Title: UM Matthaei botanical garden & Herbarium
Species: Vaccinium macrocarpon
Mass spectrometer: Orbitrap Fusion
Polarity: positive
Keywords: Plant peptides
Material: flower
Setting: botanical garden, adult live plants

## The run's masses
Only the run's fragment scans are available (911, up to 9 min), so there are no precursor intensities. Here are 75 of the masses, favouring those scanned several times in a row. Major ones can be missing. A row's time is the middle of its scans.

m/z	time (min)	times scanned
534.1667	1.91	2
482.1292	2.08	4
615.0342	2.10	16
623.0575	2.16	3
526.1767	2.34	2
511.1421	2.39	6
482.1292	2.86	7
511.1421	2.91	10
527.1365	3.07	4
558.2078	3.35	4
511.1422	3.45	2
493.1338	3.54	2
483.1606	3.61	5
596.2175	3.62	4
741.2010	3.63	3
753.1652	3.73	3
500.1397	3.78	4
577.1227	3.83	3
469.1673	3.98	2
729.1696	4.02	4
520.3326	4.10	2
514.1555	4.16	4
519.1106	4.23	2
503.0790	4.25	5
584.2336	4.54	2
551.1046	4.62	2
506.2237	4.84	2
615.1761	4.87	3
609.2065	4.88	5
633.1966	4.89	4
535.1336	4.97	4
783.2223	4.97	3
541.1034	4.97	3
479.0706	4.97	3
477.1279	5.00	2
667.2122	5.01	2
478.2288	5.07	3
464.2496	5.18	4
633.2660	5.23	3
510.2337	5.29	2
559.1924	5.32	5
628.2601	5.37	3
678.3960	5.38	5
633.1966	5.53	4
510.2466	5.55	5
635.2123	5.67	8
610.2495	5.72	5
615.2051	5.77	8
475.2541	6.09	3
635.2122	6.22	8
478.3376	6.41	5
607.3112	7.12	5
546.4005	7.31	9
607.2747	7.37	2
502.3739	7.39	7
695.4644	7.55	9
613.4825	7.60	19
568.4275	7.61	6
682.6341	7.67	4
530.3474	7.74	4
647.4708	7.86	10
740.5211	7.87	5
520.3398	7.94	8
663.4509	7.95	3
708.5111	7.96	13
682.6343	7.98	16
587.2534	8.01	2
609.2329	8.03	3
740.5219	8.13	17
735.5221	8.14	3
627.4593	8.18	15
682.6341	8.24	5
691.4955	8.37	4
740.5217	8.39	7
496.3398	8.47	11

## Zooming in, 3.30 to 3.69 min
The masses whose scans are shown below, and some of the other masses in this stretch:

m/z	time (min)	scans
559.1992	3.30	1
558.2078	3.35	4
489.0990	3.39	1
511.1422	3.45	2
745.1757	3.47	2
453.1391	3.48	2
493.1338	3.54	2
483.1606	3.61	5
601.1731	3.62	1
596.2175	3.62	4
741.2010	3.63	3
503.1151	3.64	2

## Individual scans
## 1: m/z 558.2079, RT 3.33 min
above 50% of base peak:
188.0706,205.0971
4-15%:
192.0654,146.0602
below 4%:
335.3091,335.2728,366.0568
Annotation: Ranked ion formulas (unconfirmed): C27H32N3O10+, score 0.21. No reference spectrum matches.

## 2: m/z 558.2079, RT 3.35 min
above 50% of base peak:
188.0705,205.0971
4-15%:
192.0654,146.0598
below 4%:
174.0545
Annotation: Ranked ion formulas (unconfirmed): C27H32N3O10+, score 0.21. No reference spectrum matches.

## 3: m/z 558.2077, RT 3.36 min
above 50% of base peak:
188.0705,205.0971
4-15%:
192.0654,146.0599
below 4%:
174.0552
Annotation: Ranked ion formulas (unconfirmed): C23H38NNaO11P+, score 0.27. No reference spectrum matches.

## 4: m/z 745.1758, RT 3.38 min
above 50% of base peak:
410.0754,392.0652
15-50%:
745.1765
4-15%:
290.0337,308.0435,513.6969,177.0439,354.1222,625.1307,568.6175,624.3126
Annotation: Ranked ion formulas (unconfirmed): C30H37N2O18S+, score 0.29. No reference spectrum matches.

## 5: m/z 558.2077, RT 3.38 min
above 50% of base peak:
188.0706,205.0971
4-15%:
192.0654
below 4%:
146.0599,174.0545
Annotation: Ranked ion formulas (unconfirmed): C27H32N3O10+, score 0.24. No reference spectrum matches.

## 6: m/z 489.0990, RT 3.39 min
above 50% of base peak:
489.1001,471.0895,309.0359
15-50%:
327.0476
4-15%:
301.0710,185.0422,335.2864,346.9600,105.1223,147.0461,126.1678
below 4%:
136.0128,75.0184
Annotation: Likely formula C21H22O12 ([M+Na]+, ion C21H22NaO12+).
Peak formulas, by exact mass:
m/z 185.0422 C6H10NaO5+
m/z 301.0710 C16H13O6+
m/z 327.0476 C15H12NaO7+
m/z 471.0895 C21H20NaO11+ (H2O lost)
m/z 489.1001 C21H22NaO12+ (precursor)

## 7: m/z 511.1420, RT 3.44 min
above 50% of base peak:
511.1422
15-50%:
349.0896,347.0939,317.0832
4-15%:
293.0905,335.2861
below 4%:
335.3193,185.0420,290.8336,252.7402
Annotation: Composition C21H28NaO13+; not identified further. A better scan would help confirm this.

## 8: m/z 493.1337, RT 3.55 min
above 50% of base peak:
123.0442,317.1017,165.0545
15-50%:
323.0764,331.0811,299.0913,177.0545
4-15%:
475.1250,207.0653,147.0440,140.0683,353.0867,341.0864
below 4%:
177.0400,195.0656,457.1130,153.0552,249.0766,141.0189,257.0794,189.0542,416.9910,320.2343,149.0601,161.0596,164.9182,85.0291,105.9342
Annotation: Composition C23H25O12+; not identified further.
Peak formulas, by exact mass:
m/z 123.0442 C7H7O2+
m/z 147.0440 C9H7O2+
m/z 165.0545 C9H9O3+
m/z 177.0545 C10H9O3+
m/z 207.0653 C11H11O4+
m/z 299.0913 C17H15O5+
m/z 317.1017 C17H17O6+
m/z 323.0764 C15H15O8+
m/z 331.0811 C17H15O7+
m/z 341.0864 C15H17O9+
m/z 353.0867 C16H17O9+
m/z 475.1250 C23H23O11+ (H2O lost)

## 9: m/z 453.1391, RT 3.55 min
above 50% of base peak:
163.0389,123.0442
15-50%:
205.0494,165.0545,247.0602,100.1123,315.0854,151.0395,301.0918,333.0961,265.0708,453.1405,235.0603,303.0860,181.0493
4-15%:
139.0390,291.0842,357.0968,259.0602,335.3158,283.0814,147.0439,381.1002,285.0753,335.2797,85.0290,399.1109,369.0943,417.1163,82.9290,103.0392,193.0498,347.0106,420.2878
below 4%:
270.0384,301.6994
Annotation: Tentatively Catechin 6-C-glucoside, OCC1OC(c2c(O)cc3c(c2O)CC(O)C(c2ccc(O)c(O)c2)O3)C(O)C(O)C1O or a related isomer (C21H24O11, [M+H]+). Class: Flavonoids.
Structure candidates for C21H24O11 [M+H]+, most likely first:
Catechin 6-C-glucoside, OCC1OC(c2c(O)cc3c(c2O)CC(O)C(c2ccc(O)c(O)c2)O3)C(O)C(O)C1O, p=0.21
epicatechin 8-C-beta-D-glucopyranoside, OCC1OC(c2c(O)cc(O)c3c2OC(c2ccc(O)c(O)c2)C(O)C3)C(O)C(O)C1O, p=0.05
other, p=0.74
Peak formulas, by exact mass:
m/z 85.0290 C4H5O2+
m/z 103.0392 C4H7O3+
m/z 123.0442 C7H7O2+
m/z 139.0390 C7H7O3+
m/z 147.0439 C9H7O2+
m/z 151.0395 C8H7O3+
m/z 163.0389 C9H7O3+
m/z 165.0545 C9H9O3+
m/z 181.0493 C9H9O4+
m/z 193.0498 C10H9O4+
m/z 205.0494 C11H9O4+
m/z 235.0603 C12H11O5+
m/z 247.0602 C13H11O5+
m/z 259.0602 C14H11O5+
m/z 265.0708 C13H13O6+
m/z 283.0814 C13H15O7+
m/z 285.0753 C16H13O5+
m/z 301.0918 C13H17O8+
m/z 303.0860 C16H15O6+
m/z 333.0961 C17H17O7+
m/z 357.0968 C19H17O7+
m/z 453.1405 C21H25O11+ (precursor)

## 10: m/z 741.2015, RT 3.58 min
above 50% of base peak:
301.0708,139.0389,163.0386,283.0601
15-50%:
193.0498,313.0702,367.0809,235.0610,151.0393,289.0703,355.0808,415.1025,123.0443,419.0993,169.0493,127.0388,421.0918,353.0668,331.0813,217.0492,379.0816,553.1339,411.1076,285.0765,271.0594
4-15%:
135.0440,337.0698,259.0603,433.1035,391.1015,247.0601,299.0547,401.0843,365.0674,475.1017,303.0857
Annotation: Tentatively 6-Glucopyranosylprocyanidin B1, OCC1OC(c2c(O)cc3c(c2O)C(c2c(O)cc(O)c4c2OC(c2ccc(O)c(O)c2)C(O)C4)C(O)C(c2ccc(O)c(O)c2)O3)C(O)C(O)C1O or a related isomer (C36H36O17, [M+H]+). Class: Flavonoids.
Structure candidates for C36H36O17 [M+H]+, most likely first:
6-Glucopyranosylprocyanidin B1, OCC1OC(c2c(O)cc3c(c2O)C(c2c(O)cc(O)c4c2OC(c2ccc(O)c(O)c2)C(O)C4)C(O)C(c2ccc(O)c(O)c2)O3)C(O)C(O)C1O, p=0.22
8-Glucopyranosylprocyanidin B2, OCC1OC(c2c(O)cc(O)c3c2OC(c2ccc(O)c(O)c2)C(O)C3c2c(O)cc(O)c3c2OC(c2ccc(O)c(O)c2)C(O)C3)C(O)C(O)C1O, p=0.11
other, p=0.67
Peak formulas, by exact mass:
m/z 123.0443 C7H7O2+
m/z 127.0388 C6H7O3+
m/z 135.0440 C8H7O2+
m/z 139.0389 C7H7O3+
m/z 151.0393 C8H7O3+
m/z 163.0386 C9H7O3+
m/z 169.0493 C8H9O4+
m/z 193.0498 C10H9O4+
m/z 217.0492 C12H9O4+
m/z 235.0610 C12H11O5+
m/z 247.0601 C13H11O5+
m/z 259.0603 C14H11O5+
m/z 283.0601 C16H11O5+
m/z 285.0765 C16H13O5+
m/z 289.0703 C15H13O6+
m/z 299.0547 C16H11O6+
m/z 301.0708 C16H13O6+
m/z 303.0857 C16H15O6+
m/z 313.0702 C17H13O6+
m/z 331.0813 C17H15O7+
m/z 353.0668 C19H13O7+
m/z 355.0808 C19H15O7+
m/z 365.0674 C20H13O7+
m/z 367.0809 C20H15O7+
m/z 379.0816 C21H15O7+
m/z 391.1015 C19H19O9+
m/z 411.1076 C22H19O8+
m/z 415.1025 C21H19O9+
m/z 419.0993 C20H19O10+
m/z 421.0918 C23H17O8+
m/z 475.1017 C26H19O9+
m/z 553.1339 C28H25O12+

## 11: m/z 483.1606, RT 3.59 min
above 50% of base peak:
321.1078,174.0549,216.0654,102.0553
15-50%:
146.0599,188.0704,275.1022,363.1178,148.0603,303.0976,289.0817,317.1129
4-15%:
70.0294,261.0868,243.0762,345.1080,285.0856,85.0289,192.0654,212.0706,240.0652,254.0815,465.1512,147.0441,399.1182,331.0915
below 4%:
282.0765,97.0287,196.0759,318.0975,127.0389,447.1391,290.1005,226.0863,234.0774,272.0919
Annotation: Likely formula C21H26N2O11 ([M+H]+, ion C21H27N2O11+). Class: Carboxylic acids and derivatives.
Peak formulas, by exact mass:
m/z 70.0294 C3H4NO+
m/z 85.0289 C4H5O2+
m/z 102.0553 C4H8NO2+
m/z 146.0599 C9H8NO+
m/z 147.0441 C9H7O2+
m/z 148.0603 C5H10NO4+
m/z 174.0549 C10H8NO2+
m/z 188.0704 C11H10NO2+
m/z 192.0654 C10H10NO3+
m/z 212.0706 C13H10NO2+
m/z 216.0654 C12H10NO3+
m/z 240.0652 C14H10NO3+
m/z 243.0762 C13H11N2O3+
m/z 254.0815 C15H12NO3+
m/z 261.0868 C13H13N2O4+
m/z 275.1022 C14H15N2O4+
m/z 289.0817 C14H13N2O5+
m/z 303.0976 C15H15N2O5+
m/z 317.1129 C16H17N2O5+
m/z 321.1078 C15H17N2O6+
m/z 345.1080 C17H17N2O6+
m/z 363.1178 C14H21NO10+•
m/z 399.1182 C20H19N2O7+
m/z 465.1512 C21H25N2O10+ (H2O lost)

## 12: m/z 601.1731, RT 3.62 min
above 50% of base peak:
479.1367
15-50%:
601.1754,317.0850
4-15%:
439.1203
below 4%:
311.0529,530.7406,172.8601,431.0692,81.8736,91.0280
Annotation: Composition C24H34NaO16+; not identified further.
Peak formulas, by exact mass:
m/z 317.0850 C11H18NaO9+
m/z 439.1203 C18H24NaO11+
m/z 479.1367 C17H28NaO14+
m/z 601.1754 C24H34NaO16+ (precursor)

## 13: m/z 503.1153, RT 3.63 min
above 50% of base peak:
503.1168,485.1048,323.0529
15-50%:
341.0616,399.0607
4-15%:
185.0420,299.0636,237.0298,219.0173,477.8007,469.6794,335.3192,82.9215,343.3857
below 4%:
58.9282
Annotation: Composition C22H24NaO12+; not identified further. This ion alone may not settle the call.
Peak formulas, by exact mass:
m/z 185.0420 C6H10NaO5+
m/z 323.0529 C16H12NaO6+
m/z 485.1048 C22H22NaO11+ (H2O lost)
m/z 503.1168 C22H24NaO12+ (precursor)

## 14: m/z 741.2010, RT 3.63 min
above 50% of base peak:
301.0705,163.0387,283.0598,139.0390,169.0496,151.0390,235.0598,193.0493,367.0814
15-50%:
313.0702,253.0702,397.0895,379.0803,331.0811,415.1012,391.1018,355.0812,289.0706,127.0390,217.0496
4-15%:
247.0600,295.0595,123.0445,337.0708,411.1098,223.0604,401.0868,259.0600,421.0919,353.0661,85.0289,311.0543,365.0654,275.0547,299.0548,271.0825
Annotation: Tentatively 6-Glucopyranosylprocyanidin B1, OCC1OC(c2c(O)cc3c(c2O)C(c2c(O)cc(O)c4c2OC(c2ccc(O)c(O)c2)C(O)C4)C(O)C(c2ccc(O)c(O)c2)O3)C(O)C(O)C1O or a related isomer (C36H36O17, [M+H]+). Class: Flavonoids.
Structure candidates for C36H36O17 [M+H]+, most likely first:
6-Glucopyranosylprocyanidin B1, OCC1OC(c2c(O)cc3c(c2O)C(c2c(O)cc(O)c4c2OC(c2ccc(O)c(O)c2)C(O)C4)C(O)C(c2ccc(O)c(O)c2)O3)C(O)C(O)C1O, p=0.22
8-Glucopyranosylprocyanidin B2, OCC1OC(c2c(O)cc(O)c3c2OC(c2ccc(O)c(O)c2)C(O)C3c2c(O)cc(O)c3c2OC(c2ccc(O)c(O)c2)C(O)C3)C(O)C(O)C1O, p=0.11
other, p=0.67
Peak formulas, by exact mass:
m/z 85.0289 C4H5O2+
m/z 123.0445 C7H7O2+
m/z 127.0390 C6H7O3+
m/z 139.0390 C7H7O3+
m/z 151.0390 C8H7O3+
m/z 163.0387 C9H7O3+
m/z 169.0496 C8H9O4+
m/z 193.0493 C10H9O4+
m/z 217.0496 C12H9O4+
m/z 223.0604 C11H11O5+
m/z 235.0598 C12H11O5+
m/z 247.0600 C13H11O5+
m/z 253.0702 C12H13O6+
m/z 259.0600 C14H11O5+
m/z 271.0825 C12H15O7+
m/z 275.0547 C14H11O6+
m/z 283.0598 C16H11O5+
m/z 289.0706 C15H13O6+
m/z 295.0595 C17H11O5+
m/z 299.0548 C16H11O6+
m/z 301.0705 C16H13O6+
m/z 311.0543 C17H11O6+
m/z 313.0702 C17H13O6+
m/z 331.0811 C17H15O7+
m/z 337.0708 C19H13O6+
m/z 353.0661 C19H13O7+
m/z 355.0812 C19H15O7+
m/z 365.0654 C20H13O7+
m/z 367.0814 C20H15O7+
m/z 379.0803 C21H15O7+
m/z 391.1018 C19H19O9+
m/z 401.0868 C20H17O9+
m/z 421.0919 C23H17O8+

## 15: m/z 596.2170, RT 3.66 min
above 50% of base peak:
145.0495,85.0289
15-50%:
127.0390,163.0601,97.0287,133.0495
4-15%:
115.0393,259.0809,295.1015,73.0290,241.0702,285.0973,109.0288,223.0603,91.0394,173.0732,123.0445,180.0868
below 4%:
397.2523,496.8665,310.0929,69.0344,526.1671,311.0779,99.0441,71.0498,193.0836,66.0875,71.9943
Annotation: Likely formula C24H34O16 ([M+NH4]+, ion C24H38NO16+).
Peak formulas, by exact mass:
m/z 73.0290 C3H5O2+
m/z 85.0289 C4H5O2+
m/z 91.0394 C3H7O3+
m/z 97.0287 C5H5O2+
m/z 109.0288 C6H5O2+
m/z 115.0393 C5H7O3+
m/z 123.0445 C7H7O2+
m/z 127.0390 C6H7O3+
m/z 133.0495 C5H9O4+
m/z 145.0495 C6H9O4+
m/z 163.0601 C6H11O5+
m/z 180.0868 C6H14NO5+
m/z 223.0603 C11H11O5+
m/z 241.0702 C11H13O6+
m/z 259.0809 C11H15O7+
m/z 285.0973 C13H17O7+

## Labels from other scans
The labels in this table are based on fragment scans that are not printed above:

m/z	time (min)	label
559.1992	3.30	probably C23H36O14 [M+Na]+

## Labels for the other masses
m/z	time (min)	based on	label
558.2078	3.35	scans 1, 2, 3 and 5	unknown
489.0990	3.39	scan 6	probably C21H22O12 [M+Na]+
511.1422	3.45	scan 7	probably C21H28NaO13+
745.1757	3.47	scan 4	unknown
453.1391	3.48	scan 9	tentatively Catechin 6-C-glucoside or an isomer, C21H24O11 [M+H]+
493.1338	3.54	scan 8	C23H25O12+
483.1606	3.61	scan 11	probably C21H26N2O11 [M+H]+
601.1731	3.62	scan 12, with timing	probably [M+Na]+ of the molecule that gives 596.2175 (C24H34O16)
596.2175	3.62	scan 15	probably C24H34O16 [M+NH4]+
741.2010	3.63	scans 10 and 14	tentatively 6-Glucopyranosylprocyanidin B1 or an isomer, C36H36O17 [M+H]+
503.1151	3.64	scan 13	probably C22H24NaO12+

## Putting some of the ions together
- At 3.62 min, 2 masses probably come from one molecule, C24H34O16: 596.2175 [M+NH4]+ and 601.1731 [M+Na]+.